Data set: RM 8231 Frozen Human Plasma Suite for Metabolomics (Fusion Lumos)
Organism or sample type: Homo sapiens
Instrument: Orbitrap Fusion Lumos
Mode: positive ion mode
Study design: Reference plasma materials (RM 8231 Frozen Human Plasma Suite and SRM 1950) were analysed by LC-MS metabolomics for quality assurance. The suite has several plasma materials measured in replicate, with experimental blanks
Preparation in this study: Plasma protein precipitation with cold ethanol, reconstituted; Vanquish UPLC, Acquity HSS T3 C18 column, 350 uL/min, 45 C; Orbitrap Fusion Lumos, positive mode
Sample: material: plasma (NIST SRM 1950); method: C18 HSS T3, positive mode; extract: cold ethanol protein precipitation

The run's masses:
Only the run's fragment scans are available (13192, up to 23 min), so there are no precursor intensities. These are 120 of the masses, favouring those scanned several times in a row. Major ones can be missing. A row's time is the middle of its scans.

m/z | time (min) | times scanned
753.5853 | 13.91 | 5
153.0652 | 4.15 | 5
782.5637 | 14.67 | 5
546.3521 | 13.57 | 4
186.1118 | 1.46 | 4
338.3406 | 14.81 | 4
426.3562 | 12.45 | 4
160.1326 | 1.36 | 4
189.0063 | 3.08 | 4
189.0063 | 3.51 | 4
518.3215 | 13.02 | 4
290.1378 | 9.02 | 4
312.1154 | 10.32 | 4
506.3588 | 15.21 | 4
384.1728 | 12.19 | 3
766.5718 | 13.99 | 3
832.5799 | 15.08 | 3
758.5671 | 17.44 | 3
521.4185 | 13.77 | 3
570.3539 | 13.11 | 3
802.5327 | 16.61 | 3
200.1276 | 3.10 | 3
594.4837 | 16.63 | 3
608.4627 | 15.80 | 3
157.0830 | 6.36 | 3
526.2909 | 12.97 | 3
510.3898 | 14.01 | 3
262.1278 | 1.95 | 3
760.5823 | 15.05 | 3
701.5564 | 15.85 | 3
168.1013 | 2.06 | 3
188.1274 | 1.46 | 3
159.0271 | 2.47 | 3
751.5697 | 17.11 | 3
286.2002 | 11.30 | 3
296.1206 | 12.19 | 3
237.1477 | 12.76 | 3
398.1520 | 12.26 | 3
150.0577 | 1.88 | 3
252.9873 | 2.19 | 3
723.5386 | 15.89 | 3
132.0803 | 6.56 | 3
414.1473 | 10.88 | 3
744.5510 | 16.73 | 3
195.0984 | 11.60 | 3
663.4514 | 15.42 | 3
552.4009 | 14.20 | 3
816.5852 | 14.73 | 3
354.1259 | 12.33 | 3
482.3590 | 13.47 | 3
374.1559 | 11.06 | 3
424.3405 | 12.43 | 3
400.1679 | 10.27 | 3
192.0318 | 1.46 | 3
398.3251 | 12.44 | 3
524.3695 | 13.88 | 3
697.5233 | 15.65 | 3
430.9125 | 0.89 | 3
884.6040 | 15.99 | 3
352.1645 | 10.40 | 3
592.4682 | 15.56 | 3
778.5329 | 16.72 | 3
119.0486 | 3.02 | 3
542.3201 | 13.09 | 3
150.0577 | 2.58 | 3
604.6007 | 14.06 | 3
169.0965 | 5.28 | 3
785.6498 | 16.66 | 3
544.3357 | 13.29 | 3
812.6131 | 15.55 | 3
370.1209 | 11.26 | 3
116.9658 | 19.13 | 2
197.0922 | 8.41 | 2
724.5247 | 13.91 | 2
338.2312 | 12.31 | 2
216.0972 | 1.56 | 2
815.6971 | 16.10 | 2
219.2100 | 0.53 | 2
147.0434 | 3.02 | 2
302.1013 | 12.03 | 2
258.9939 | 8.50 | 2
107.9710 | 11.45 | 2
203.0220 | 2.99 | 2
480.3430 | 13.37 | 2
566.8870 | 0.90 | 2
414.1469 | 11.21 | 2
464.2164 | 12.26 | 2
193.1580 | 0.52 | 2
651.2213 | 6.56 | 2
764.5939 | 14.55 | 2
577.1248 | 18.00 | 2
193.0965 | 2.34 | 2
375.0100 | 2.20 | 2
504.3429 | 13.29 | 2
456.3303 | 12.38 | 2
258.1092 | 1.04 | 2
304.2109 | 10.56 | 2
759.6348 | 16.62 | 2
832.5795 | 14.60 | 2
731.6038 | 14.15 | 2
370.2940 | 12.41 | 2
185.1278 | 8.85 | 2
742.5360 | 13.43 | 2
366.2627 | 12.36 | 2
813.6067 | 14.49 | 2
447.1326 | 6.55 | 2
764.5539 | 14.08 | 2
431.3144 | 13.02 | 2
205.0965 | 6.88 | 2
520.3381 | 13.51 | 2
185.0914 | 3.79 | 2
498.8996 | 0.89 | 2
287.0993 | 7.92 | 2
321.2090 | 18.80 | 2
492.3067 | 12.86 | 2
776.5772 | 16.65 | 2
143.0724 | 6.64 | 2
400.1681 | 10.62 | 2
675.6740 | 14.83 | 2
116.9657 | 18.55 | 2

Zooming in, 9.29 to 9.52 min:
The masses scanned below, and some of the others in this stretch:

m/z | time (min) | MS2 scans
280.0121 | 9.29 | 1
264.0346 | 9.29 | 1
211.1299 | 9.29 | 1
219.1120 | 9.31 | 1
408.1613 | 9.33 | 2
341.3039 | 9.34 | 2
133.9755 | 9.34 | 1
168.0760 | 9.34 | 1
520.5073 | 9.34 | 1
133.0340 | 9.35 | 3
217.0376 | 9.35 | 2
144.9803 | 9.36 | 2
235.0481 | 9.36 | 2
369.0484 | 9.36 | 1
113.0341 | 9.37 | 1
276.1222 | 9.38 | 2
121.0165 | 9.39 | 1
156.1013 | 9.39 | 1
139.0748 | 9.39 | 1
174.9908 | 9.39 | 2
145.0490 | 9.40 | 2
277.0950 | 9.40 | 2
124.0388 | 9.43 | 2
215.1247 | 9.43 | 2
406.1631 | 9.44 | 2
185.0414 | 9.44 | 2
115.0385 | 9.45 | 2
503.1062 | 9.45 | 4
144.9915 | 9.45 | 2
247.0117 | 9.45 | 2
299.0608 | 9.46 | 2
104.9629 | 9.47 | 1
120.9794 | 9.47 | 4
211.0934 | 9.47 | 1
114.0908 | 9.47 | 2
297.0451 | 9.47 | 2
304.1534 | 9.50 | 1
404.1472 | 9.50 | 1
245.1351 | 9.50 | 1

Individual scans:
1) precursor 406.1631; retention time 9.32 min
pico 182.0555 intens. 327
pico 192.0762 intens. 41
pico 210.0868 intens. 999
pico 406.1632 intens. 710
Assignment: Tentative composition C19H25ClN5O3+.
Annotated peaks: 182.0555 = C7H8N3O3+ | 192.0762 = C9H10N3O2+ | 406.1632 = C19H25ClN5O3+ precursor

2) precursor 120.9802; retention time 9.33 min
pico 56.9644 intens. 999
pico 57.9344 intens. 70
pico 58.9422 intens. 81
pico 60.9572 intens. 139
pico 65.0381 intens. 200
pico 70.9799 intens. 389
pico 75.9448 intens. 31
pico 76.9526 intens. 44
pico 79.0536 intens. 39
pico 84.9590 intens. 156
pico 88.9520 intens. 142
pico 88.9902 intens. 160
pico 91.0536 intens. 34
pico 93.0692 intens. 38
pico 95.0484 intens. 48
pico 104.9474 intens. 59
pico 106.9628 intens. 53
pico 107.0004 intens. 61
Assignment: Likely inorganic or metal-containing ion.

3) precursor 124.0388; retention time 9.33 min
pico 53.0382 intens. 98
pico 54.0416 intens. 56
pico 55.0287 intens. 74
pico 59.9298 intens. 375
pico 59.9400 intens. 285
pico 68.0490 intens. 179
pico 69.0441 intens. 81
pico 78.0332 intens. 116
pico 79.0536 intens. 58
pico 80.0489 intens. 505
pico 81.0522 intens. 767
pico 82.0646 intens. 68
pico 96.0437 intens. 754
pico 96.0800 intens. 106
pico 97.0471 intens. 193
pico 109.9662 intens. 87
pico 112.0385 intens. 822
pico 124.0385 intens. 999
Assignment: Ion C6H6NO2+, likely [M+H]+ of C6H5NO2; structure open.
Annotated peaks: 53.0382 = C4H5+ (loss of C2HNO2) | 68.0490 = C4H6N+ (loss of C2O2) | 78.0332 = C5H4N+ (loss of CH2O2) | 80.0489 = C5H6N+ (loss of CO2) | 96.0437 = C5H6NO+ (loss of CO) | 124.0385 = C6H6NO2+ precursor

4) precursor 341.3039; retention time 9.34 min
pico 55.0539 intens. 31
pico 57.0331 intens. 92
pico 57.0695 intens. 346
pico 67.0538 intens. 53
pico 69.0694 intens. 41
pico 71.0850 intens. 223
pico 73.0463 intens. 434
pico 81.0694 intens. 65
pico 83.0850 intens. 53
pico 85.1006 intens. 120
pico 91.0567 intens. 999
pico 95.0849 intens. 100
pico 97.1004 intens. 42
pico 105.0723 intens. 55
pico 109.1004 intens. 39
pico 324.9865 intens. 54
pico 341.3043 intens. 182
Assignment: Composition C21H41O3+; not identified further. A better scan would help confirm this. Much of the strong signal is not assigned to this ion.

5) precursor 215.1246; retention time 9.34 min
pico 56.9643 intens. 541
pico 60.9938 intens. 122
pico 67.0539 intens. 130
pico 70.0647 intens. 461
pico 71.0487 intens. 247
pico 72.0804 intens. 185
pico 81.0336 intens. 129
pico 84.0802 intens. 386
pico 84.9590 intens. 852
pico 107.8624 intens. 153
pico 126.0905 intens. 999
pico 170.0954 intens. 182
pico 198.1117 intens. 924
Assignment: Low-mass fragments fit 84.0802 C5H10N+, 72.0804 C4H10N+, 70.0647 C4H8N+. Formula: undetermined. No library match.

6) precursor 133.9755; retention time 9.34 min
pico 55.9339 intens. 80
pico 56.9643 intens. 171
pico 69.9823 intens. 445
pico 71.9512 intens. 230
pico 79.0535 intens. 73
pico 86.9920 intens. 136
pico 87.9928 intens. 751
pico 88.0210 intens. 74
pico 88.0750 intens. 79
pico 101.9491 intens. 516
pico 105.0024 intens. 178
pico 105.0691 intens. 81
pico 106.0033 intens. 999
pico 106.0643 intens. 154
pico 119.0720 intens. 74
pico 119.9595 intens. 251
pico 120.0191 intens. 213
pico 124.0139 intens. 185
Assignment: Neutral losses: CH4O to 101.9491. Formula: undetermined. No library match.

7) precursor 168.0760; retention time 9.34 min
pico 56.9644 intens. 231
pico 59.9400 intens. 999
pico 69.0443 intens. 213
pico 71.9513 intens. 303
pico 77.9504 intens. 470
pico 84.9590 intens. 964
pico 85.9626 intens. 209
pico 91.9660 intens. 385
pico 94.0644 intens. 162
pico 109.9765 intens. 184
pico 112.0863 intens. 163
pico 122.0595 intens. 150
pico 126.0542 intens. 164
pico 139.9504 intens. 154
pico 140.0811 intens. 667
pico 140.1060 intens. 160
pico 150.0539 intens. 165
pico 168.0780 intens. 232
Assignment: Tentative composition C7H10N3O2+. Much of the strong signal is not assigned to this ion.

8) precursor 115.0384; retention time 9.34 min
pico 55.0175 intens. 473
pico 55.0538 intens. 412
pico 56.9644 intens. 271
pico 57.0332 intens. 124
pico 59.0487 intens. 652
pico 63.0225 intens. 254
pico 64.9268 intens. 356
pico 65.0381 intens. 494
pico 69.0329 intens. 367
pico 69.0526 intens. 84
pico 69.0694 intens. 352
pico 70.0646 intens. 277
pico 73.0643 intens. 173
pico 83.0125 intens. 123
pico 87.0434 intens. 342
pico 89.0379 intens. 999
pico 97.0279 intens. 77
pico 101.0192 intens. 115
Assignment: Neutral losses: CO to 87.0434, CH4O to 83.0125, CH2O2 to 69.0329, C2H4O2 to 55.0175. Low-mass fragments fit 97.0279 C5H5O2+, 87.0434 C4H7O2+, 83.0125 C4H3O2+, 69.0329 C4H5O+, 65.0381 C5H5+, 63.0225 C5H3+, 59.0487 C3H7O+, 57.0332 C3H5O+, 55.0538 C4H7+, 55.0175 C3H3O+. Formula: undetermined. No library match.

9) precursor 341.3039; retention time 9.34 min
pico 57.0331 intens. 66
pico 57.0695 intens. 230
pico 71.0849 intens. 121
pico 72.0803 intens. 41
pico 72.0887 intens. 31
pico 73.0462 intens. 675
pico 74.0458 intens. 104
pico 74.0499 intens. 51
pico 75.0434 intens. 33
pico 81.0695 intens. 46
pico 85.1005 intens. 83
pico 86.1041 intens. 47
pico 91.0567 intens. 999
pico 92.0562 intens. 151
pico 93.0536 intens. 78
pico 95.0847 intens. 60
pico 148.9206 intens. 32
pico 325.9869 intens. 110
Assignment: Composition C21H41O3+; not identified further. A better scan would help confirm this. Much of the strong signal is not assigned to this ion.

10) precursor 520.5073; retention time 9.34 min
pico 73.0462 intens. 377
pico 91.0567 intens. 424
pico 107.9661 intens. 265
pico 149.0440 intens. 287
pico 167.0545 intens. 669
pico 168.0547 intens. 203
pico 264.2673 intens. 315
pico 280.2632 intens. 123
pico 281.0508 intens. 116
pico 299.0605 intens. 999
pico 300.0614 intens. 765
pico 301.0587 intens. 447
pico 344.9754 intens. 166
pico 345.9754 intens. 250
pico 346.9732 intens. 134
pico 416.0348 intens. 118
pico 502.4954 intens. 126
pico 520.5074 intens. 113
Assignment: Level 3: Cer 18:1;O2/16:0 | C34H67NO3 | [M+H-H2O]+.
Annotated peaks: 264.2673 = C18H34N+ | 502.4954 = C34H64NO+ (loss of H2O) | 520.5074 = C34H66NO2+ precursor

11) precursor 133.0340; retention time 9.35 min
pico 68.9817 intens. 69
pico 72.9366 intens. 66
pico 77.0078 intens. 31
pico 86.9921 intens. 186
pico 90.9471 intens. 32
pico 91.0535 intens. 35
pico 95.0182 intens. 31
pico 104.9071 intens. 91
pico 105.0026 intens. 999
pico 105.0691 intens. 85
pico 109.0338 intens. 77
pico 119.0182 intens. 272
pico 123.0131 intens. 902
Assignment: Likely magnesium adduct ion: MgC3H9O4+.

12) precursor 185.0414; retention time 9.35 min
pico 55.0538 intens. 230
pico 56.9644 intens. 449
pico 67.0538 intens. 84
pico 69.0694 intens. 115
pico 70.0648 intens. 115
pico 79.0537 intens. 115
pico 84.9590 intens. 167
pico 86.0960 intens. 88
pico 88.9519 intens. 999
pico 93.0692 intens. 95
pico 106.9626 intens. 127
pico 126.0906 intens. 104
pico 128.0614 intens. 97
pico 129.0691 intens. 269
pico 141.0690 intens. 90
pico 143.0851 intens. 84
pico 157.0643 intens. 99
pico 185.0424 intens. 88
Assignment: Low-mass fragments fit 55.0538 C4H7+. Formula: undetermined. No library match.

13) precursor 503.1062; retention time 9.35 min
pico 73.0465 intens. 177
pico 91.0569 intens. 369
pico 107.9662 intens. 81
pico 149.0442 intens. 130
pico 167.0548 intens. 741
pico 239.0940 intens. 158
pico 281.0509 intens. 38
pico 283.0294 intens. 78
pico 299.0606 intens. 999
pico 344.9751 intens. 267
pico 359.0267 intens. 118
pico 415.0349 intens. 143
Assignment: Likely siloxane background ion.

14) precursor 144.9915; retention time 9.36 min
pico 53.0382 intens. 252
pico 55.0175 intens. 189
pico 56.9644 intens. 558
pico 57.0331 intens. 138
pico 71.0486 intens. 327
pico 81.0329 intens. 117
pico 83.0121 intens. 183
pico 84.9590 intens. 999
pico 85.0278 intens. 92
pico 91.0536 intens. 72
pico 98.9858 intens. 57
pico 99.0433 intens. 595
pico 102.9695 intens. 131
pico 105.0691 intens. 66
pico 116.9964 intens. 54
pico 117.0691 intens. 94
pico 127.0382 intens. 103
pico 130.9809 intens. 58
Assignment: Low-mass fragments fit 83.0121 C4H3O2+. Formula: undetermined. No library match.

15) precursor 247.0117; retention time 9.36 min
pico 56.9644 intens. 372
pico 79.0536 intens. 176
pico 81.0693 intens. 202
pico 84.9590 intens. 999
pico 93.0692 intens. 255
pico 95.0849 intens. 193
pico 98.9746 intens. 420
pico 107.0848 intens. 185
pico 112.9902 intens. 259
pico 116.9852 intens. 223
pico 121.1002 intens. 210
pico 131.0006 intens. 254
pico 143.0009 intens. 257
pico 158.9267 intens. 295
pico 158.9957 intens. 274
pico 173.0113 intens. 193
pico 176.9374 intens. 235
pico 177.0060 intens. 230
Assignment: Likely calcium adduct ion: CaC7H11O7+.

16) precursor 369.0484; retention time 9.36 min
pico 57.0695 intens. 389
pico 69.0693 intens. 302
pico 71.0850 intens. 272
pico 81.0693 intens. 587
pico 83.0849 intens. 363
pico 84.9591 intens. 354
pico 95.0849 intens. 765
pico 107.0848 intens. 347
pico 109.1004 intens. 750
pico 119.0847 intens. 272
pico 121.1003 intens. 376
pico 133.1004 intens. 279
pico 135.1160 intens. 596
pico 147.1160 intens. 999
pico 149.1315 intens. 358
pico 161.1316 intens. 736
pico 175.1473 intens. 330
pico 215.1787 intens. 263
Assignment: Low-mass fragments fit 161.1316 C12H17+, 149.1315 C11H17+, 147.1160 C11H15+, 135.1160 C10H15+, 133.1004 C10H13+, 121.1003 C9H13+, 119.0847 C9H11+, 109.1004 C8H13+, 107.0848 C8H11+, 95.0849 C7H11+, 83.0849 C6H11+, 81.0693 C6H9+, 71.0850 C5H11+, 69.0693 C5H9+, 57.0695 C4H9+. Formula: undetermined. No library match.

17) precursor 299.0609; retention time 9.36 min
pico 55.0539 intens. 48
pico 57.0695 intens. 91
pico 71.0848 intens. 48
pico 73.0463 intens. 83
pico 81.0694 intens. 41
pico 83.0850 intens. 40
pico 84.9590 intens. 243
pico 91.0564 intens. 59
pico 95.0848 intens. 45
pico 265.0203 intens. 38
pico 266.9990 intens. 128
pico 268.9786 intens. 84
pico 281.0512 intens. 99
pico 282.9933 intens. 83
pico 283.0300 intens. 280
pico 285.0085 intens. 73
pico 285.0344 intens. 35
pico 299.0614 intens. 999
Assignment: Low-mass fragments fit 95.0848 C7H11+, 83.0850 C6H11+, 81.0694 C6H9+, 71.0848 C5H11+, 57.0695 C4H9+, 55.0539 C4H7+. Formula: undetermined. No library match.

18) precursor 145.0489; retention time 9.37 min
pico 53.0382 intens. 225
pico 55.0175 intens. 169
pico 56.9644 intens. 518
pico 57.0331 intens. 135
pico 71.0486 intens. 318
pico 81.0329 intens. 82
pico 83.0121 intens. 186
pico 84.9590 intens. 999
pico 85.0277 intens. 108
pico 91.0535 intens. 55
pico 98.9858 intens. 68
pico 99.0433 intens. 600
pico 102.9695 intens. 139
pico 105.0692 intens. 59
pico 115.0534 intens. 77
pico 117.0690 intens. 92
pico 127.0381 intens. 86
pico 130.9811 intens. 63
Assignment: Composition C6H9O4+; not identified further.
Annotated peaks: 53.0382 = C4H5+ (loss of C2H4O4) | 55.0175 = C3H3O+ (loss of C3H6O3) | 57.0331 = C3H5O+ (loss of C3H4O3) | 71.0486 = C4H7O+ (loss of C2H2O3) | 81.0329 = C5H5O+ (loss of CH2O2 + H2O) | 83.0121 = C4H3O2+ (loss of C2H6O2) | 85.0277 = C4H5O2+ (loss of C2H4O2) | 99.0433 = C5H7O2+ (loss of CH2O2) | 127.0381 = C6H7O3+ (loss of H2O)

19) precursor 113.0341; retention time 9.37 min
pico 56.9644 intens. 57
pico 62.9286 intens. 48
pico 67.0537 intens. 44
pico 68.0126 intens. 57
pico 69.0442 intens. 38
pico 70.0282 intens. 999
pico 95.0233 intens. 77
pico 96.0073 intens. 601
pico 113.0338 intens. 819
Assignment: Tentatively Uracil, O=c1cc[nH]c(=O)[nH]1 (C4H4N2O2, [M+H]+). Likely class: Diazines.
Annotated peaks: 68.0126 = C3H2NO+ (loss of CH3NO) | 70.0282 = C3H4NO+ (loss of HNCO) | 95.0233 = C4H3N2O+ (loss of H2O) | 96.0073 = C4H2NO2+ (loss of NH3) | 113.0338 = C4H5N2O2+ precursor
Structure candidates for C4H4N2O2 [M+H]+, most likely first: Uracil, O=c1cc[nH]c(=O)[nH]1 61% | other 39%

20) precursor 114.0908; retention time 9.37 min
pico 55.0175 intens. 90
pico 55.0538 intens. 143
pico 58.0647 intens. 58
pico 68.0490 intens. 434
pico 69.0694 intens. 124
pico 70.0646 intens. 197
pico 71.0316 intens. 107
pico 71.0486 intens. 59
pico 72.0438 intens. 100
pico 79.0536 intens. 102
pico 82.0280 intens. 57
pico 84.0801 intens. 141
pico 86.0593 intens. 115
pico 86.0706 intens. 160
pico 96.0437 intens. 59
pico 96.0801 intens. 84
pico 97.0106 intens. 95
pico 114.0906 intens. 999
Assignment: Ion C6H12NO+, likely [M+H]+ of C6H11NO; structure open.
Annotated peaks: 55.0175 = C3H3O+ (loss of C3H9N) | 55.0538 = C4H7+ (loss of C2H5NO) | 58.0647 = C3H8N+ (loss of C3H4O) | 68.0490 = C4H6N+ (loss of C2H6O) | 69.0694 = C5H9+ (loss of CH3NO) | 70.0646 = C4H8N+ (loss of C2H4O) | 71.0486 = C4H7O+ (loss of C2H5N) | 72.0438 = C3H6NO+ (loss of C3H6) | 79.0536 = C6H7+ (loss of H2O + NH3) | 84.0801 = C5H10N+ (loss of CH2O) | 86.0593 = C4H8NO+ (loss of C2H4) | 96.0801 = C6H10N+ (loss of H2O) | 114.0906 = C6H12NO+ precursor
Structure candidates for C6H11NO [M+H]+, most likely first: Caprolactam, OC1=NCCCCC1 33% | 2-imino-4-methylpentanal, CC(C)CC(=N)C=O 5% | 2-iminohexanal, CCCCC(=N)C=O 5% | other 57%

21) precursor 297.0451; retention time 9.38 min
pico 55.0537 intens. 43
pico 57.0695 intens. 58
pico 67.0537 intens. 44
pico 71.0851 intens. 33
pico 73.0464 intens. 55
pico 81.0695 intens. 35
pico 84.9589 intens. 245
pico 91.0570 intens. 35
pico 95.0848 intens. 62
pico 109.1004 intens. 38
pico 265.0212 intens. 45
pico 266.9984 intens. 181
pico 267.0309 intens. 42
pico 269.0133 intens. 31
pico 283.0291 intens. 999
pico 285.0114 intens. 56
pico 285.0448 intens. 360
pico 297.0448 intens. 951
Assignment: Low-mass fragments fit 95.0848 C7H11+, 57.0695 C4H9+. Tentative formulas, best first: C13H14ClN2O2S+, score 0.31. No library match.

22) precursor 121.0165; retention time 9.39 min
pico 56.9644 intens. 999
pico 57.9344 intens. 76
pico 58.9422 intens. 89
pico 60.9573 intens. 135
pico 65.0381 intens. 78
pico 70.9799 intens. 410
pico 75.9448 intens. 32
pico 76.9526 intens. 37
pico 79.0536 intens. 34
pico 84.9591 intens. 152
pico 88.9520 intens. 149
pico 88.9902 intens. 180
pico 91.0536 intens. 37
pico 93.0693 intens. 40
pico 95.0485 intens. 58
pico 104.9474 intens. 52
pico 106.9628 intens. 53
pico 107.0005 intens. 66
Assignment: Likely calcium adduct ion: CaC2H9O3+.

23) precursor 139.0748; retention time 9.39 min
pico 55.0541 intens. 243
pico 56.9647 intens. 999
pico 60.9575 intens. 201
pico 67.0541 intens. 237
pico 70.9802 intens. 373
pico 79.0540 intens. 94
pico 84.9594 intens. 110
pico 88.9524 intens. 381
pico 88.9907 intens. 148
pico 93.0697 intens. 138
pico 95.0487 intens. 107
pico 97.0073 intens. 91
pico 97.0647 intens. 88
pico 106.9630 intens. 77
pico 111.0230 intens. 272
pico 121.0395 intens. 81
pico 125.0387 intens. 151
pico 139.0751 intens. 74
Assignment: Composition C8H11O2+; not identified further. This ion alone may not settle the call. Much of the strong signal is not assigned to this ion.

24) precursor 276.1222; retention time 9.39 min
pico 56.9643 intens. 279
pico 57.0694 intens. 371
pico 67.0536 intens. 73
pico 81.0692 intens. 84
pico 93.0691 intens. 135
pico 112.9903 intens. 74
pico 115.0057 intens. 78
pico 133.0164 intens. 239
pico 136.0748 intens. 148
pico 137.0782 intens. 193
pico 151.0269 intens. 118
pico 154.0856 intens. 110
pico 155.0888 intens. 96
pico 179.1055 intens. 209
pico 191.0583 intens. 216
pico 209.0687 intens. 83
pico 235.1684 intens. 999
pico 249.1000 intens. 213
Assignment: Composition C15H18NO4+; not identified further. A better scan would help confirm this.

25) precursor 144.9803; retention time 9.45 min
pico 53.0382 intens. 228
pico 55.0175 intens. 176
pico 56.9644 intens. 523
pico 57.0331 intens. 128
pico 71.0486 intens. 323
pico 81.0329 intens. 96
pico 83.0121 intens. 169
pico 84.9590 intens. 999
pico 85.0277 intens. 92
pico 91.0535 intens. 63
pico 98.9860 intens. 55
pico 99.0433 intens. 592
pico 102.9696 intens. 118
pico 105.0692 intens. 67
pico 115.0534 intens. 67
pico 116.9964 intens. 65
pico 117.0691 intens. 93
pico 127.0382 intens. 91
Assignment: Neutral losses: C2H2O to 102.9696, C2H4O2 to 84.9590. Low-mass fragments fit 83.0121 C4H3O2+. Formula: undetermined. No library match.

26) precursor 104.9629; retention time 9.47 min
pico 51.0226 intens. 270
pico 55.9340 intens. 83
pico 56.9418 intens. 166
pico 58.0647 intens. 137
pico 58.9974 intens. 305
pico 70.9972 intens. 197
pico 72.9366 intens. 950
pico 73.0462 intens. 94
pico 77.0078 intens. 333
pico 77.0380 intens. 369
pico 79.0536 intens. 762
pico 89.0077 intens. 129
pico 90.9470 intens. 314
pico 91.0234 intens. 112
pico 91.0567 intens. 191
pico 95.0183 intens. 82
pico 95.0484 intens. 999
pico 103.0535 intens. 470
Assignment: Neutral losses: CH4O to 72.9366. Formula: undetermined. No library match.

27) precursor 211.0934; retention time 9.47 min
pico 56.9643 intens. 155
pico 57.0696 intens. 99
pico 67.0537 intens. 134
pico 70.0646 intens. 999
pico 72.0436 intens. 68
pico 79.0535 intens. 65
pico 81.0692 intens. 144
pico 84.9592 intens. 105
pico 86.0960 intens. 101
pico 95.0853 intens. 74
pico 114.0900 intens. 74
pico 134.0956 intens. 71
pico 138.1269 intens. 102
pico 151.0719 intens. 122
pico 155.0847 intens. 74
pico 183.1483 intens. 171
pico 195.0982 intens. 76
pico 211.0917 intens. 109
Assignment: Neutral losses: C2H4O2 to 151.0719. Low-mass fragments fit 134.0956 C9H12N+, 95.0853 C7H11+, 81.0692 C6H9+, 72.0436 C3H6NO+, 70.0646 C4H8N+, 67.0537 C5H7+, 57.0696 C4H9+. Formula: undetermined. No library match.

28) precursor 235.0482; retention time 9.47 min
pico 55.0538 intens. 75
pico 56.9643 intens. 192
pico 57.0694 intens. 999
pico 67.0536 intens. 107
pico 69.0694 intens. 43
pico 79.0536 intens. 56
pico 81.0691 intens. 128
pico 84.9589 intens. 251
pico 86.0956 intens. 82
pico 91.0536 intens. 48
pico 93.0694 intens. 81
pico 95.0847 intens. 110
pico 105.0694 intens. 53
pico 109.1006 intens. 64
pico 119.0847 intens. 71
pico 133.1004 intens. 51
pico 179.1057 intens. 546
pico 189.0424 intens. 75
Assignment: Low-mass fragments fit 86.0956 C5H12N+, 81.0691 C6H9+, 79.0536 C6H7+, 67.0536 C5H7+, 57.0694 C4H9+, 55.0538 C4H7+. Formula: undetermined. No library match.

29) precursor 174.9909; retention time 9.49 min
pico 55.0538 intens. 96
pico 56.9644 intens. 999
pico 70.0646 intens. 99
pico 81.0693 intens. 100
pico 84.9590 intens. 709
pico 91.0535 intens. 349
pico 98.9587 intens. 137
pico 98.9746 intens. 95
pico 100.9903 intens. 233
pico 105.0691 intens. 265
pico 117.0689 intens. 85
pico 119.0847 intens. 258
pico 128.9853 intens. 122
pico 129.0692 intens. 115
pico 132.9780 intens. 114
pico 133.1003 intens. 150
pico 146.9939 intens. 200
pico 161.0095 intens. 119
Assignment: Neutral losses: CH2O2 to 128.9853, C2H2O3 to 100.9903. Formula: undetermined. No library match.

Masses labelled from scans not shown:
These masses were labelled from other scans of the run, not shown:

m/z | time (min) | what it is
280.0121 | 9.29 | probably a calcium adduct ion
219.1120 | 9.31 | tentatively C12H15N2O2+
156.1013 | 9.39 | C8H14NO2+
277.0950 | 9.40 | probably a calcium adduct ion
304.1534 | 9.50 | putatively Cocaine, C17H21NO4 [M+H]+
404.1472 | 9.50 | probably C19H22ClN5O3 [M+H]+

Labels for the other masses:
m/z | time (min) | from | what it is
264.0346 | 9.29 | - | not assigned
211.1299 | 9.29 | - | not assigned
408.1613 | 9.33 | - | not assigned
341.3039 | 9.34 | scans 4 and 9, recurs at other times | probably C21H41O3+ (the spectrum may be mixed) (perhaps background, or a peak's tail)
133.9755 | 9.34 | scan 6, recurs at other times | not assigned (perhaps background, or a peak's tail)
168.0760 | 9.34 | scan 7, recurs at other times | tentatively C7H10N3O2+ (the spectrum may be mixed) (perhaps background, or a peak's tail)
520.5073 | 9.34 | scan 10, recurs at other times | Cer 18:1;O2/16:0, C34H67NO3 [M+H-H2O]+ (perhaps background, or a peak's tail)
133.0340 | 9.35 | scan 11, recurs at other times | probably a magnesium adduct ion (perhaps background, or a peak's tail)
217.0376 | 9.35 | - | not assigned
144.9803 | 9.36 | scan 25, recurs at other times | not assigned (perhaps background, or a peak's tail)
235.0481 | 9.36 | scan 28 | not assigned
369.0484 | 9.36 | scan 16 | not assigned
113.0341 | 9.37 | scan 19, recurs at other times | tentatively Uracil, C4H4N2O2 [M+H]+ (perhaps background, or a peak's tail)
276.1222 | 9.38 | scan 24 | probably C15H18NO4+
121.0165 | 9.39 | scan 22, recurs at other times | probably a calcium adduct ion (perhaps background, or a peak's tail)
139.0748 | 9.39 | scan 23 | probably C8H11O2+ (the spectrum may be mixed)
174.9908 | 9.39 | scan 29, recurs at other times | not assigned (perhaps background, or a peak's tail)
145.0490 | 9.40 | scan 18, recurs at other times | C6H9O4+ (perhaps background, or a peak's tail)
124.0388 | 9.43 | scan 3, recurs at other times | probably C6H5NO2 [M+H]+ (perhaps background, or a peak's tail)
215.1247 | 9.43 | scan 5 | not assigned
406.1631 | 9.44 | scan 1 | tentatively C19H25ClN5O3+
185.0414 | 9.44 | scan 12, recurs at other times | not assigned (perhaps background, or a peak's tail)
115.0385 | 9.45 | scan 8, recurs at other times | not assigned (perhaps background, or a peak's tail)
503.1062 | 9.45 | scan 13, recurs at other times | probably a siloxane background ion (perhaps background, or a peak's tail)
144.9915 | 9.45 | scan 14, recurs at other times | not assigned (perhaps background, or a peak's tail)
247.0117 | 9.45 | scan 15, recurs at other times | probably a calcium adduct ion (perhaps background, or a peak's tail)
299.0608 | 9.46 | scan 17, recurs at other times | not assigned (perhaps background, or a peak's tail)
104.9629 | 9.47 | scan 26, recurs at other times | not assigned (perhaps background, or a peak's tail)
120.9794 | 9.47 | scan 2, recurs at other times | probably an inorganic or metal-containing ion (perhaps background, or a peak's tail)
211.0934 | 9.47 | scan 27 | not assigned
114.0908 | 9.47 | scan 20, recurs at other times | probably C6H11NO [M+H]+ (perhaps background, or a peak's tail)
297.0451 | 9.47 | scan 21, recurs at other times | not assigned (perhaps background, or a peak's tail)
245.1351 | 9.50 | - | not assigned